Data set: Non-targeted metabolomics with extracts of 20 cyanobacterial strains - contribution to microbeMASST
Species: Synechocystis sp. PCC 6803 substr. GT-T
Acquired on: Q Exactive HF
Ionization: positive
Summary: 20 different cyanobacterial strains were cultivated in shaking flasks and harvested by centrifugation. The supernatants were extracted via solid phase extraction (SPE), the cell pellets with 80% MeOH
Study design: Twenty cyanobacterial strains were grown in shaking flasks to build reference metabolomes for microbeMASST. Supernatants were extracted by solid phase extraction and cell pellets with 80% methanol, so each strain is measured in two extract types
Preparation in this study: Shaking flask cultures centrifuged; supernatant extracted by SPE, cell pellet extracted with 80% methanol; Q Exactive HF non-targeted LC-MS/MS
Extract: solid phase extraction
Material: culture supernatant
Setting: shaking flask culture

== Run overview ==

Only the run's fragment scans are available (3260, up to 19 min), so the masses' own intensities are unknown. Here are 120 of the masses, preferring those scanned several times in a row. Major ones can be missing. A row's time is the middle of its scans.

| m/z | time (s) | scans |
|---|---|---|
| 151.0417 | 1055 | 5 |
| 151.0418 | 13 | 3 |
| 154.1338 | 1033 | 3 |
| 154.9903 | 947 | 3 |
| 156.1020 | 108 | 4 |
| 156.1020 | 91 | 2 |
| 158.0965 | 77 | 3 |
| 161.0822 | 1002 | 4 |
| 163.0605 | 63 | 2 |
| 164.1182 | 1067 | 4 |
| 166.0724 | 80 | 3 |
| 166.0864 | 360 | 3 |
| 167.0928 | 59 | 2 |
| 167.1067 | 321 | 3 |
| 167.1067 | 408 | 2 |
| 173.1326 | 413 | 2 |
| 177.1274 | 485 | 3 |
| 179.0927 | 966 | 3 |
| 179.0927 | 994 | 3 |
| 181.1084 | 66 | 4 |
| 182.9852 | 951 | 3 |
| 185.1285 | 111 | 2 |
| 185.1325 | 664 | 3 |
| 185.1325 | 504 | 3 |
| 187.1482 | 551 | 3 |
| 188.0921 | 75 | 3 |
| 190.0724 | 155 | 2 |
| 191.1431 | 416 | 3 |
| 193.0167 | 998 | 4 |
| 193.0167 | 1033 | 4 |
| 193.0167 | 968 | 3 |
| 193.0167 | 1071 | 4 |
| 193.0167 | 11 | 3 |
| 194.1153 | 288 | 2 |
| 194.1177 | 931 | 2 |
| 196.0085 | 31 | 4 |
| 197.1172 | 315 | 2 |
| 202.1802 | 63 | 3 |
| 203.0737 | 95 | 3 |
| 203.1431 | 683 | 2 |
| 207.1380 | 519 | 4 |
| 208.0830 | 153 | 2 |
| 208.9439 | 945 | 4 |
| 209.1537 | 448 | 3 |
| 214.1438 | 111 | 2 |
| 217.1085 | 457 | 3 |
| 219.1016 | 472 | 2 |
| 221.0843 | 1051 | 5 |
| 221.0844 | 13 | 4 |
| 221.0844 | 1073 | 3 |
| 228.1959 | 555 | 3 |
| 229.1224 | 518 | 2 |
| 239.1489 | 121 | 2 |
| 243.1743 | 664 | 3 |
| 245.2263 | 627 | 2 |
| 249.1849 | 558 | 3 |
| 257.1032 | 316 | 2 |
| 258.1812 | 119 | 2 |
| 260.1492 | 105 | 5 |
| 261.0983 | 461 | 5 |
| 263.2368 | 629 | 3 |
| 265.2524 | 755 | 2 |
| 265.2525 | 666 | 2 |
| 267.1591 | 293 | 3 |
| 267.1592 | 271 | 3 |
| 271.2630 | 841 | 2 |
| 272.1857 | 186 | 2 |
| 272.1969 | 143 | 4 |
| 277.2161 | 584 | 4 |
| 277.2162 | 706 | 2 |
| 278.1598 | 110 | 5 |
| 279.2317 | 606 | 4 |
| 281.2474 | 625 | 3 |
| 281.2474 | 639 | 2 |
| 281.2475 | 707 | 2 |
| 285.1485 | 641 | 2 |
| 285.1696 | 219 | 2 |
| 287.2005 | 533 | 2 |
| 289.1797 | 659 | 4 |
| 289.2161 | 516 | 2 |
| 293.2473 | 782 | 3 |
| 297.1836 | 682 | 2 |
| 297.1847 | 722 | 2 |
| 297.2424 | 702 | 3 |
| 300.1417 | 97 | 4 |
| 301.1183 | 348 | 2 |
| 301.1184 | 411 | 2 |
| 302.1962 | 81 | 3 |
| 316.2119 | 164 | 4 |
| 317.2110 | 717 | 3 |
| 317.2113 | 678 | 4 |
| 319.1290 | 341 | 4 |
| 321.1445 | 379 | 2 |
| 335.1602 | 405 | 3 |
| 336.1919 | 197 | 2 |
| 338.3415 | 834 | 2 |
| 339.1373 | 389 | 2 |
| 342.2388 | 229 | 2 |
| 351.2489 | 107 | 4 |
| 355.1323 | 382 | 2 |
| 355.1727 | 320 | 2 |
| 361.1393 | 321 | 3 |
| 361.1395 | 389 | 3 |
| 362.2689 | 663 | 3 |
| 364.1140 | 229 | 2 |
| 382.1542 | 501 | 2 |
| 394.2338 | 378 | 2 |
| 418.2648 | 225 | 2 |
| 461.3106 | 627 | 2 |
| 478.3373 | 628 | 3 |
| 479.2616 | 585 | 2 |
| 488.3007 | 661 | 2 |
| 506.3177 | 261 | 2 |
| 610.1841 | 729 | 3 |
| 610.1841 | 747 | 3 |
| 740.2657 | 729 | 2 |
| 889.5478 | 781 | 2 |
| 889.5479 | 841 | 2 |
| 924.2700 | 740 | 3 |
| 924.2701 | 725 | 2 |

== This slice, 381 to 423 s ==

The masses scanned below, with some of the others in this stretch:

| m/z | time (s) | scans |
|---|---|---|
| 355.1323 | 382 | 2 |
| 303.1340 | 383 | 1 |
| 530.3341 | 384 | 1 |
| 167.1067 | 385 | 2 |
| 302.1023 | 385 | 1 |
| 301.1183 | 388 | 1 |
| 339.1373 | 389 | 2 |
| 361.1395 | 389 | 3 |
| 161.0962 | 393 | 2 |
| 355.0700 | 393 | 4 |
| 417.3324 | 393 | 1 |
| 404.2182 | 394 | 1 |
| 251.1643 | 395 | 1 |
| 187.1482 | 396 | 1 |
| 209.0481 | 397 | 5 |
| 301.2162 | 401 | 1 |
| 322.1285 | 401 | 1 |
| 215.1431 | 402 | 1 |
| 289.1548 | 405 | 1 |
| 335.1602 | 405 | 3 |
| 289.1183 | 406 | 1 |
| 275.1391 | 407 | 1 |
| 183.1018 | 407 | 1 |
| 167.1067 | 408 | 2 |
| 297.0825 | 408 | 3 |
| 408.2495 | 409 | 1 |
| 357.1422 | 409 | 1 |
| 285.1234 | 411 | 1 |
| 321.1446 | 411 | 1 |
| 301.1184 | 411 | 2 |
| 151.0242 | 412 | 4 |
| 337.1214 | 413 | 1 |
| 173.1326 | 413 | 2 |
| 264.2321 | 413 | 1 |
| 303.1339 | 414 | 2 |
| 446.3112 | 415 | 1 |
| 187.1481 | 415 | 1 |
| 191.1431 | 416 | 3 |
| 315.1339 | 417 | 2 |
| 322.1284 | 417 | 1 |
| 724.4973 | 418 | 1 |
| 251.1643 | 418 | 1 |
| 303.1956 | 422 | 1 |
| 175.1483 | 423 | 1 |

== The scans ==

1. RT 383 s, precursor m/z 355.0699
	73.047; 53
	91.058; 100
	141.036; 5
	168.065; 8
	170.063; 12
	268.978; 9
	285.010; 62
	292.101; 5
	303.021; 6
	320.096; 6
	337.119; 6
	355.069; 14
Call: Likely siloxane background ion. Estimated probability 0.95.

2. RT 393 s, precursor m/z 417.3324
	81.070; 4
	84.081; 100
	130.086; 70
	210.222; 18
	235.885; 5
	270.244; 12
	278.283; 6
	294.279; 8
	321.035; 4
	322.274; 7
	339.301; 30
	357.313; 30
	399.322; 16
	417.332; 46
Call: C22H45N2O5+; most likely C22H44N2O5 as [M+H]+. No structure assigned. Estimated probability 0.89. Class: Carboxylic acids and derivatives.
Peaks:
81.070: C6H9+
84.081: C5H10N+
130.086: C6H12NO2+
210.222: C14H28N+
270.244: C16H32NO2+
322.274: C20H36NO2+
339.301: C20H39N2O2+ (loss of C2H6O3)
357.313: C20H41N2O3+ (loss of C2H4O2)
399.322: C22H43N2O4+ (loss of H2O)
417.332: precursor

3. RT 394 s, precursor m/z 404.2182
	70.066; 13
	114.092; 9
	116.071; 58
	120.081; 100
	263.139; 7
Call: C21H30N3O5+; most likely C21H29N3O5 as [M+H]+. No structure assigned. Estimated probability 0.78.
Chance of each structure for C21H29N3O5 [M+H]+:
CCC(C)C(NC=O)C(=O)NC(Cc1ccccc1)C(=O)N1CCCC1C(=O)O (in silico), p=0.12
not listed, p=0.88
Peaks:
70.066: C4H8N+
114.092: C6H12NO+
116.071: C5H10NO2+
120.081: C8H10N+
263.139: C14H19N2O3+

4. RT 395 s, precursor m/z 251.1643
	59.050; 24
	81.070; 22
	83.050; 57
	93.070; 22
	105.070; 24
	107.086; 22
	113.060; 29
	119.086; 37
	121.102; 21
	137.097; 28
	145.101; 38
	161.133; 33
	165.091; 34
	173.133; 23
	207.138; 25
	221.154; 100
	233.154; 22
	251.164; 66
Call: C15H23O3+; most likely C15H22O3 as [M+H]+. No structure assigned. Estimated probability 0.82.
Chance of each structure for C15H22O3 [M+H]+:
CC1CC=C2C1CC1(O)C(=O)CC2(C)C1(C)CO, p=0.07
Apotrisporol, CC(C=CC1=C(C)C(=O)CCC1(C)CO)=CCO, p=0.04
CC1=C2C=C(CO)C(CO)CCC2(C)CCC1=O, p=0.03
not listed, p=0.86
Peaks:
59.050: C3H7O+
81.070: C6H9+
83.050: C5H7O+
93.070: C7H9+
105.070: C8H9+
107.086: C8H11+
113.060: C6H9O2+
119.086: C9H11+
121.102: C9H13+
137.097: C9H13O+
145.101: C11H13+
161.133: C12H17+ (loss of C3H6O3)
165.091: C10H13O2+ (loss of C5H10O)
173.133: C13H17+ (loss of C2H6O3)
207.138: C13H19O2+ (loss of C2H4O)
221.154: C14H21O2+ (loss of CH2O)
233.154: C15H21O2+ (loss of H2O)
251.164: precursor

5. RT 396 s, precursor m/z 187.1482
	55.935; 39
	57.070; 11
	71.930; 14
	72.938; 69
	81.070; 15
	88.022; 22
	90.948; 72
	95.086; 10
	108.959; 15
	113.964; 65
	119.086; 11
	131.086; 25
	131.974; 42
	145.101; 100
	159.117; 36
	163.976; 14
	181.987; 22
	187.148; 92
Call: Tentative composition C14H19+. The call may need more than this one scan. Much of the strong signal is not assigned to this ion.

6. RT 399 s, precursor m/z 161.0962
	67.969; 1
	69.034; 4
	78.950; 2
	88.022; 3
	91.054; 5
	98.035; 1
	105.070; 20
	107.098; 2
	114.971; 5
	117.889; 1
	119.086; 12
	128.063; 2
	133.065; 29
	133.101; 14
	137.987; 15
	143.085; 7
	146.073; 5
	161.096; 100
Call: Composition C11H13O+; not identified further. Estimated probability 1.00.
Peaks:
69.034: C4H5O+ (loss of C7H8)
91.054: C7H7+ (loss of C4H6O)
105.070: C8H9+ (loss of C3H4O)
119.086: C9H11+ (loss of C2H2O)
133.065: C9H9O+ (loss of C2H4)
133.101: C10H13+ (loss of CO)
143.085: C11H11+ (loss of H2O)
146.073: C10H10O+•
161.096: precursor

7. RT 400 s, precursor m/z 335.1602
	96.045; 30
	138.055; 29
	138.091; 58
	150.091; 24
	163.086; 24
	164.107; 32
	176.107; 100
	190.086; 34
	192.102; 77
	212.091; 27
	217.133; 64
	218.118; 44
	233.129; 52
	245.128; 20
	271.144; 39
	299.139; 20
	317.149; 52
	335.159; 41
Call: Composition C17H23N2O5+; not identified further. Estimated probability 0.97.
Peaks:
96.045: C5H6NO+
138.055: C7H8NO2+
138.091: C8H12NO+
150.091: C9H12NO+
163.086: C9H11N2O+
164.107: C10H14NO+
176.107: C11H14NO+
190.086: C11H12NO2+
192.102: C11H14NO2+
212.091: C10H14NO4+
217.133: C13H17N2O+
218.118: C13H16NO2+
233.129: C13H17N2O2+
245.128: C14H17N2O2+ (loss of C3H6O3)
271.144: C16H19N2O2+ (loss of CH2O2 + H2O)
335.159: precursor

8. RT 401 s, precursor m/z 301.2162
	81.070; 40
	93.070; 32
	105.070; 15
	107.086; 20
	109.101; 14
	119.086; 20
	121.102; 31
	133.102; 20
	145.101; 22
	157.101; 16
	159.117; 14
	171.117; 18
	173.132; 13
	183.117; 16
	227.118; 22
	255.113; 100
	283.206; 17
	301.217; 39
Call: Composition C20H29O2+; not identified further. Estimated probability 1.00.
Peaks:
81.070: C6H9+
93.070: C7H9+
105.070: C8H9+
107.086: C8H11+
109.101: C8H13+
119.086: C9H11+
121.102: C9H13+
133.102: C10H13+
145.101: C11H13+
157.101: C12H13+
159.117: C12H15+
171.117: C13H15+
173.132: C13H17+
183.117: C14H15+
283.206: C20H27O+ (loss of H2O)
301.217: precursor

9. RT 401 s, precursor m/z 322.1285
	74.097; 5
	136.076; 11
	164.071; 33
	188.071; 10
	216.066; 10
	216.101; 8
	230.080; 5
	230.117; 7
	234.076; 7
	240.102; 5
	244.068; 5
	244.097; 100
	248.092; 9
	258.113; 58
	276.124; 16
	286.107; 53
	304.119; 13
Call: C16H20NO6+; most likely C16H19NO6 as [M+H]+. No structure assigned. Estimated probability 0.97.
Peaks:
74.097: C4H12N+
136.076: C8H10NO+
164.071: C9H10NO2+
188.071: C11H10NO2+
216.066: C12H10NO3+
230.117: C14H16NO2+ (loss of C2H4O4)
240.102: C15H14NO2+
244.097: C14H14NO3+ (loss of C2H6O3)
248.092: C13H14NO4+ (loss of C3H6O2)
258.113: C15H16NO3+ (loss of CH2O2 + H2O)
276.124: C15H18NO4+ (loss of CH2O2)
286.107: C16H16NO4+ (loss of 2 H2O)
304.119: C16H18NO5+ (loss of H2O)

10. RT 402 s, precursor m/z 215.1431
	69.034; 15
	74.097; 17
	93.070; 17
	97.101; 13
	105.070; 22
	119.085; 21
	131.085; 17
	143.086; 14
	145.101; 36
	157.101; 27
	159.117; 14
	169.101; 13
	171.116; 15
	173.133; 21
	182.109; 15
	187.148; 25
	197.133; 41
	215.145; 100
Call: Composition C15H19O+; not identified further. Estimated probability 1.00. Class: Prenol lipids.
Peaks:
69.034: C4H5O+
93.070: C7H9+
97.101: C7H13+
105.070: C8H9+
119.085: C9H11+ (loss of C6H8O)
131.085: C10H11+ (loss of C5H8O)
143.086: C11H11+ (loss of C4H8O)
145.101: C11H13+ (loss of C4H6O)
157.101: C12H13+ (loss of C3H6O)
159.117: C12H15+ (loss of C3H4O)
173.133: C13H17+ (loss of C2H2O)
182.109: C14H14+•
187.148: C14H19+ (loss of CO)
197.133: C15H17+ (loss of H2O)
215.145: precursor

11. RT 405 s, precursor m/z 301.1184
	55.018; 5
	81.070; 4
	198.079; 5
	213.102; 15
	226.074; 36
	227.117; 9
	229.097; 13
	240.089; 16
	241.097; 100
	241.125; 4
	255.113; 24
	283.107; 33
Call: C16H17N2O4+; most likely C16H16N2O4 as [M+H]+. No structure assigned. Estimated probability 0.90.
Peaks:
55.018: C3H3O+
81.070: C6H9+
213.102: C13H13N2O+ (loss of C3H4O3)
226.074: C13H10N2O2+•
227.117: C14H15N2O+ (loss of C2H2O3)
229.097: C13H13N2O2+ (loss of C3H4O2)
240.089: C14H12N2O2+•
241.097: C14H13N2O2+ (loss of C2H4O2)
255.113: C15H15N2O2+ (loss of CH2O2)
283.107: C16H15N2O3+ (loss of H2O)

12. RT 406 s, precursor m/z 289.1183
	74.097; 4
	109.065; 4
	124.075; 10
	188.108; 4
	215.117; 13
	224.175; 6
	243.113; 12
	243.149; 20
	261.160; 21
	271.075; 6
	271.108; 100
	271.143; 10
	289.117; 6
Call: C15H17N2O4+; most likely C15H16N2O4 as [M+H]+. No structure assigned. Estimated probability 0.76.
Peaks:
109.065: C7H9O+
124.075: C7H10NO+
188.108: C12H14NO+
243.113: C14H15N2O2+ (loss of CH2O2)
271.108: C15H15N2O3+ (loss of H2O)
289.117: precursor

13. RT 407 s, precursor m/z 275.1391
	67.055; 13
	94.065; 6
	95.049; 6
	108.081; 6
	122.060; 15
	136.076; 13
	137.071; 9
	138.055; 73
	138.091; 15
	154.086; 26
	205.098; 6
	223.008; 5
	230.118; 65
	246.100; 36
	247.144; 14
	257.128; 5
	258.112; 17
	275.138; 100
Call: Composition C15H19N2O3+; not identified further. Estimated probability 0.99.
Peaks:
67.055: C5H7+
94.065: C6H8N+
95.049: C6H7O+
108.081: C7H10N+
122.060: C7H8NO+
136.076: C8H10NO+
137.071: C7H9N2O+
138.055: C7H8NO2+
138.091: C8H12NO+
154.086: C8H12NO2+
205.098: C11H13N2O2+ (loss of C4H6O)
230.118: C14H16NO2+ (loss of CH3NO)
246.100: C13H14N2O3+•
247.144: C14H19N2O2+ (loss of CO)
275.138: precursor

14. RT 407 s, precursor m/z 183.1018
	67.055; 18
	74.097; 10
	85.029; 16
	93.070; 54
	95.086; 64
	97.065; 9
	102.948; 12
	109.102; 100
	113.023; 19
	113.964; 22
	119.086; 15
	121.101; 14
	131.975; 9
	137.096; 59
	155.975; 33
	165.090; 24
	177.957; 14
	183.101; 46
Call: C10H15O3+; most likely C10H14O3 as [M+H]+. No structure assigned. Estimated probability 0.85.
Peaks:
67.055: C5H7+
85.029: C4H5O2+ (loss of C6H10O)
93.070: C7H9+ (loss of C3H6O3)
95.086: C7H11+ (loss of C3H4O3)
97.065: C6H9O+ (loss of C4H6O2)
109.102: C8H13+ (loss of C2H2O3)
113.023: C5H5O3+ (loss of C5H10)
119.086: C9H11+ (loss of CH2O2 + H2O)
121.101: C9H13+ (loss of CH2O3)
137.096: C9H13O+ (loss of CH2O2)
183.101: precursor

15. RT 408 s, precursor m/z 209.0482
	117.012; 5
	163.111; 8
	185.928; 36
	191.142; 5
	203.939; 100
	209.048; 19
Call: Likely inorganic or metal-containing ion. A better scan would help confirm this. Estimated probability 0.78.

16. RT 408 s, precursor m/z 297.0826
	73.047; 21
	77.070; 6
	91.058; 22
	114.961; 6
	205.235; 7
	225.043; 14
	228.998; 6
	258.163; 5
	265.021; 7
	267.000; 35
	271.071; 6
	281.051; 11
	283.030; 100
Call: Probably not a sample metabolite as such: iron adduct ion, FeC10H25O4S+. Estimated probability 0.68.

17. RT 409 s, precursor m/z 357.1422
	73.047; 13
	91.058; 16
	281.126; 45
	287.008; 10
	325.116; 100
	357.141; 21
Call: C17H22N2NaO5+; most likely C17H22N2O5 as [M+Na]+. No structure assigned. This ion alone may not settle the call. Estimated probability 0.86.
Peaks:
281.126: C15H18N2NaO2+ (loss of C2H4O3)
325.116: C16H18N2NaO4+ (loss of CH4O)
357.141: precursor

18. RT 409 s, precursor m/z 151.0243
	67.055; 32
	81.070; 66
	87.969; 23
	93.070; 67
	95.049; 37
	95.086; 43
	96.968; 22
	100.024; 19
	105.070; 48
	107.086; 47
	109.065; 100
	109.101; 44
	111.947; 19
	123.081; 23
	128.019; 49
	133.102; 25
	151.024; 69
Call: No annotation.

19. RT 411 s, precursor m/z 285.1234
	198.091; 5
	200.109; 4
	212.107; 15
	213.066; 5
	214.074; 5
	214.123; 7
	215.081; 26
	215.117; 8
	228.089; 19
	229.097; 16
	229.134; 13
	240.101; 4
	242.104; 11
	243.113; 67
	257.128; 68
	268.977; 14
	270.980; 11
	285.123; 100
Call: Composition C16H17N2O3+; not identified further. Estimated probability 0.99.
Peaks:
198.091: C13H12NO+ (loss of C3H5NO2)
212.107: C14H14NO+ (loss of C2H3NO2)
213.066: C12H9N2O2+ (loss of C4H8O)
214.123: C14H16NO+ (loss of C2HNO2)
215.081: C12H11N2O2+ (loss of C4H6O)
228.089: C13H12N2O2+•
229.097: C13H13N2O2+ (loss of C3H4O)
229.134: C14H17N2O+ (loss of C2O2)
243.113: C14H15N2O2+ (loss of C2H2O)
257.128: C15H17N2O2+ (loss of CO)
285.123: precursor

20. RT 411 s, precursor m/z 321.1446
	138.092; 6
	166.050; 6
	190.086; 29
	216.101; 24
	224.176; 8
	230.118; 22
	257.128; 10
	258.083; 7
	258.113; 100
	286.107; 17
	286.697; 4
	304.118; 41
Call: Composition C16H21N2O5+; not identified further. Estimated probability 1.00.
Peaks:
138.092: C8H12NO+
166.050: C8H8NO3+
230.118: C14H16NO2+ (loss of C2H5NO3)
258.113: C15H16NO3+ (loss of CH5NO2)
304.118: C16H18NO5+ (loss of NH3)

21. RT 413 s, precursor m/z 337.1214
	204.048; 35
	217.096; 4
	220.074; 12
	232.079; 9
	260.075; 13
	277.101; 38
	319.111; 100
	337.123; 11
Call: Tentative composition C16H21N2O4S+. Estimated probability 0.65.
Peaks:
204.048: C11H10NOS+
220.074: C12H12O4+•
232.079: C13H14NOS+
260.075: C14H14NO2S+ (loss of C2H7NO2)
277.101: C14H17N2O2S+ (loss of C2H4O2)
319.111: C16H19N2O3S+ (loss of H2O)
337.123: precursor

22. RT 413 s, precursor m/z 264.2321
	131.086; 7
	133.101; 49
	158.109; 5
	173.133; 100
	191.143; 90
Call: Tentative composition C17H30NO+. Estimated probability 0.73.
Peaks:
131.086: C10H11+
133.101: C10H13+
191.143: C13H19O+ (loss of C4H11N)

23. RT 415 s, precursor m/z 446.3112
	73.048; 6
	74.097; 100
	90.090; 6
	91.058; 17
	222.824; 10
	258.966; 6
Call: Small ions: 74.097 C4H12N+. Tentative formulas, best first: C23H44NO7+, score 0.25.

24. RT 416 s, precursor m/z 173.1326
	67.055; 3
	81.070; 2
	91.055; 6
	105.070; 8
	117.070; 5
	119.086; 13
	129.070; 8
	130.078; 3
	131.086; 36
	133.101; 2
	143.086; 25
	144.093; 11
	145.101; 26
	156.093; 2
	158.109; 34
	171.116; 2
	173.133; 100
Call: Composition C13H17+; not identified further. Estimated probability 1.00.
Peaks:
67.055: C5H7+
81.070: C6H9+ (loss of C7H8)
91.055: C7H7+ (loss of C6H10)
105.070: C8H9+ (loss of C5H8)
117.070: C9H9+ (loss of C4H8)
119.086: C9H11+ (loss of C4H6)
129.070: C10H9+ (loss of C3H8)
131.086: C10H11+ (loss of C3H6)
133.101: C10H13+ (loss of C3H4)
143.086: C11H11+ (loss of C2H6)
144.093: C11H12+•
145.101: C11H13+ (loss of C2H4)
158.109: C12H14+•
173.133: precursor

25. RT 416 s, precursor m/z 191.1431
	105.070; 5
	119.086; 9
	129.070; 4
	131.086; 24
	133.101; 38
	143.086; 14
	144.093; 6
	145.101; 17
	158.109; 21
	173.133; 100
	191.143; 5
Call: Composition C13H19O+; not identified further. Estimated probability 1.00.
Peaks:
105.070: C8H9+ (loss of C5H10O)
119.086: C9H11+ (loss of C4H8O)
129.070: C10H9+
131.086: C10H11+ (loss of C3H8O)
133.101: C10H13+ (loss of C3H6O)
143.086: C11H11+
145.101: C11H13+ (loss of C2H6O)
158.109: C12H14+•
173.133: C13H17+ (loss of H2O)
191.143: precursor

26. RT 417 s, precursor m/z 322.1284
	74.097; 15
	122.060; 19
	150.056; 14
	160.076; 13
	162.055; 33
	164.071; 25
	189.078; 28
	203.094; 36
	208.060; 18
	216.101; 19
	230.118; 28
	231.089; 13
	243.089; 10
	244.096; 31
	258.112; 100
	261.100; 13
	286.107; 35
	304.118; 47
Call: C16H20NO6+; most likely C16H19NO6 as [M+H]+. No structure assigned. Estimated probability 0.97.
Peaks:
74.097: C4H12N+
122.060: C7H8NO+
150.056: C8H8NO2+
160.076: C10H10NO+
162.055: C9H8NO2+
164.071: C9H10NO2+
189.078: C11H11NO2+•
203.094: C12H13NO2+•
208.060: C10H10NO4+
230.118: C14H16NO2+ (loss of C2H4O4)
231.089: C13H13NO3+•
258.112: C15H16NO3+ (loss of CH2O2 + H2O)
261.100: C14H15NO4+•
304.118: C16H18NO5+ (loss of H2O)

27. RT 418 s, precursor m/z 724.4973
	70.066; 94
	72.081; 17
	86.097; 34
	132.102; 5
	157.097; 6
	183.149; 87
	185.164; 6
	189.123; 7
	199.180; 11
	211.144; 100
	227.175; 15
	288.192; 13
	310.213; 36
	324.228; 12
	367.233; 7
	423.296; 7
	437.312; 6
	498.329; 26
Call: Small ions: 132.102 C6H14NO2+, 86.097 C5H12N+, 72.081 C4H10N+, 70.066 C4H8N+. Often a marker: 86.097 (leucine or isoleucine immonium), 70.066 (proline immonium); isomers are possible.

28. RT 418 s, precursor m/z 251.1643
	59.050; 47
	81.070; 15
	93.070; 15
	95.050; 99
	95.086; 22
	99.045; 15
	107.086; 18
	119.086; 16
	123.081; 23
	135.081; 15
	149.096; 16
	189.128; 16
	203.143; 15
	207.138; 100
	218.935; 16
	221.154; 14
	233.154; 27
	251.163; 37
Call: C15H23O3+; most likely C15H22O3 as [M+H]+. No structure assigned. Estimated probability 0.76.
Peaks:
59.050: C3H7O+
81.070: C6H9+
93.070: C7H9+
95.050: C6H7O+
95.086: C7H11+
99.045: C5H7O2+
107.086: C8H11+
119.086: C9H11+
123.081: C8H11O+
135.081: C9H11O+
149.096: C10H13O+
189.128: C13H17O+ (loss of C2H6O2)
203.143: C14H19O+ (loss of CH4O2)
207.138: C13H19O2+ (loss of C2H4O)
221.154: C14H21O2+ (loss of CH2O)
233.154: C15H21O2+ (loss of H2O)
251.163: precursor

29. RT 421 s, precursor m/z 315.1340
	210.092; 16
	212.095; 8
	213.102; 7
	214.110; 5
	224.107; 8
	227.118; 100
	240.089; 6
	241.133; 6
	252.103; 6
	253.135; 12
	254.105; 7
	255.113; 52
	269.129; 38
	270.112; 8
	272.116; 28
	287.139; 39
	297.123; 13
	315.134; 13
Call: C17H19N2O4+; most likely C17H18N2O4 as [M+H]+. No structure assigned. Estimated probability 0.95.
Chance of each structure for C17H18N2O4 [M+H]+:
C=CC1=C(C)C(=O)NC1=Cc1[nH]c(C=O)c(CCC(=O)O)c1C, p=0.18
C=CC1=C(C)C(=Cc2[nH]c(C=O)c(CCC(=O)O)c2C)NC1=O, p=0.09
not listed, p=0.73
Peaks:
210.092: C14H12NO+
213.102: C13H13N2O+
224.107: C15H14NO+ (loss of C2H5NO3)
227.118: C14H15N2O+ (loss of C3H4O3)
252.103: C16H14NO2+ (loss of CH5NO2)
253.135: C16H17N2O+ (loss of CH2O3)
255.113: C15H15N2O2+ (loss of C2H4O2)
269.129: C16H17N2O2+ (loss of CH2O2)
270.112: C16H16NO3+ (loss of CH3NO)
272.116: C15H16N2O3+•
287.139: C16H19N2O3+ (loss of CO)
297.123: C17H17N2O3+ (loss of H2O)
315.134: precursor

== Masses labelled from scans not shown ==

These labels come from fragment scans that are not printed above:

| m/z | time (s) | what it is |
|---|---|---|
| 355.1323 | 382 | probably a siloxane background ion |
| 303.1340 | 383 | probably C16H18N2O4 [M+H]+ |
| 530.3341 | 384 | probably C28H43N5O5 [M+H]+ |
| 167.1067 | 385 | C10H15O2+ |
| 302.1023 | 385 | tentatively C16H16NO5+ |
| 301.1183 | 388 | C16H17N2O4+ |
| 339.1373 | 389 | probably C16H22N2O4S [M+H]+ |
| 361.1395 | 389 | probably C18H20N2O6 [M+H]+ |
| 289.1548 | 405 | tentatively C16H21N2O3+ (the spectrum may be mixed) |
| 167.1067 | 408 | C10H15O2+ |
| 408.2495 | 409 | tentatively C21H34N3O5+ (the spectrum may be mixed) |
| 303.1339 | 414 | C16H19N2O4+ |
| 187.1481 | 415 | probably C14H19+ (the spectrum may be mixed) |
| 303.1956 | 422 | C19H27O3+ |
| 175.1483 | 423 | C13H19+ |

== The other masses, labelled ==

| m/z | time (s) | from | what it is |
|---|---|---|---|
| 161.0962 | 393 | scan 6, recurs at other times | C11H13O+ (perhaps background, or a peak's tail) |
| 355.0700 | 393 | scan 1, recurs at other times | probably a siloxane background ion (perhaps background, or a peak's tail) |
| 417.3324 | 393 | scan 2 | probably C22H44N2O5 [M+H]+ |
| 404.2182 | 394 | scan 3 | probably C21H29N3O5 [M+H]+ |
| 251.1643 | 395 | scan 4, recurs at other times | probably C15H22O3 [M+H]+ (perhaps background, or a peak's tail) |
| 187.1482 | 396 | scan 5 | tentatively C14H19+ (the spectrum may be mixed) |
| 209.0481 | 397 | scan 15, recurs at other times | probably an inorganic or metal-containing ion (perhaps background, or a peak's tail) |
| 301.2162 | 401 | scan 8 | C20H29O2+ |
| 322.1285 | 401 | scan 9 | probably C16H19NO6 [M+H]+ |
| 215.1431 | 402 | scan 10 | C15H19O+ |
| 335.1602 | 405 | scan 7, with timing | probably [M+H]+ of the molecule that gives 357.1422 (C17H22N2O5) |
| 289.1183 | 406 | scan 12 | probably C15H16N2O4 [M+H]+ |
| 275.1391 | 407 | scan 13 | C15H19N2O3+ |
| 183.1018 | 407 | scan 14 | probably C10H14O3 [M+H]+ |
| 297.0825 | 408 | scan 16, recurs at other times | probably an iron adduct ion (perhaps background, or a peak's tail) |
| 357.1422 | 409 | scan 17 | probably C17H22N2O5 [M+Na]+ |
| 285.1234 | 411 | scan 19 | C16H17N2O3+ |
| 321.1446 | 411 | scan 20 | C16H21N2O5+ |
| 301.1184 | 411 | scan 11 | probably C16H16N2O4 [M+H]+ |
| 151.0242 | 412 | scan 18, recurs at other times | unassigned (perhaps background, or a peak's tail) |
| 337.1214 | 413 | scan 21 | tentatively C16H21N2O4S+ |
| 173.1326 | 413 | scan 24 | C13H17+ |
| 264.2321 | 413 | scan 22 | tentatively C17H30NO+ |
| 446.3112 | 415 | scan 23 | unassigned |
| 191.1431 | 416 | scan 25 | C13H19O+ |
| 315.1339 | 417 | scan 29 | probably C17H18N2O4 [M+H]+ |
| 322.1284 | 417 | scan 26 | probably C16H19NO6 [M+H]+ |
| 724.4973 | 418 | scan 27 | unassigned |
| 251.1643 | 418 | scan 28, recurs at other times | probably C15H22O3 [M+H]+ (perhaps background, or a peak's tail) |

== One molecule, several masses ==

- At 409 s, 2 masses probably come from one molecule, C17H22N2O5: 357.1422 [M+Na]+ and 335.1602 [M+H]+.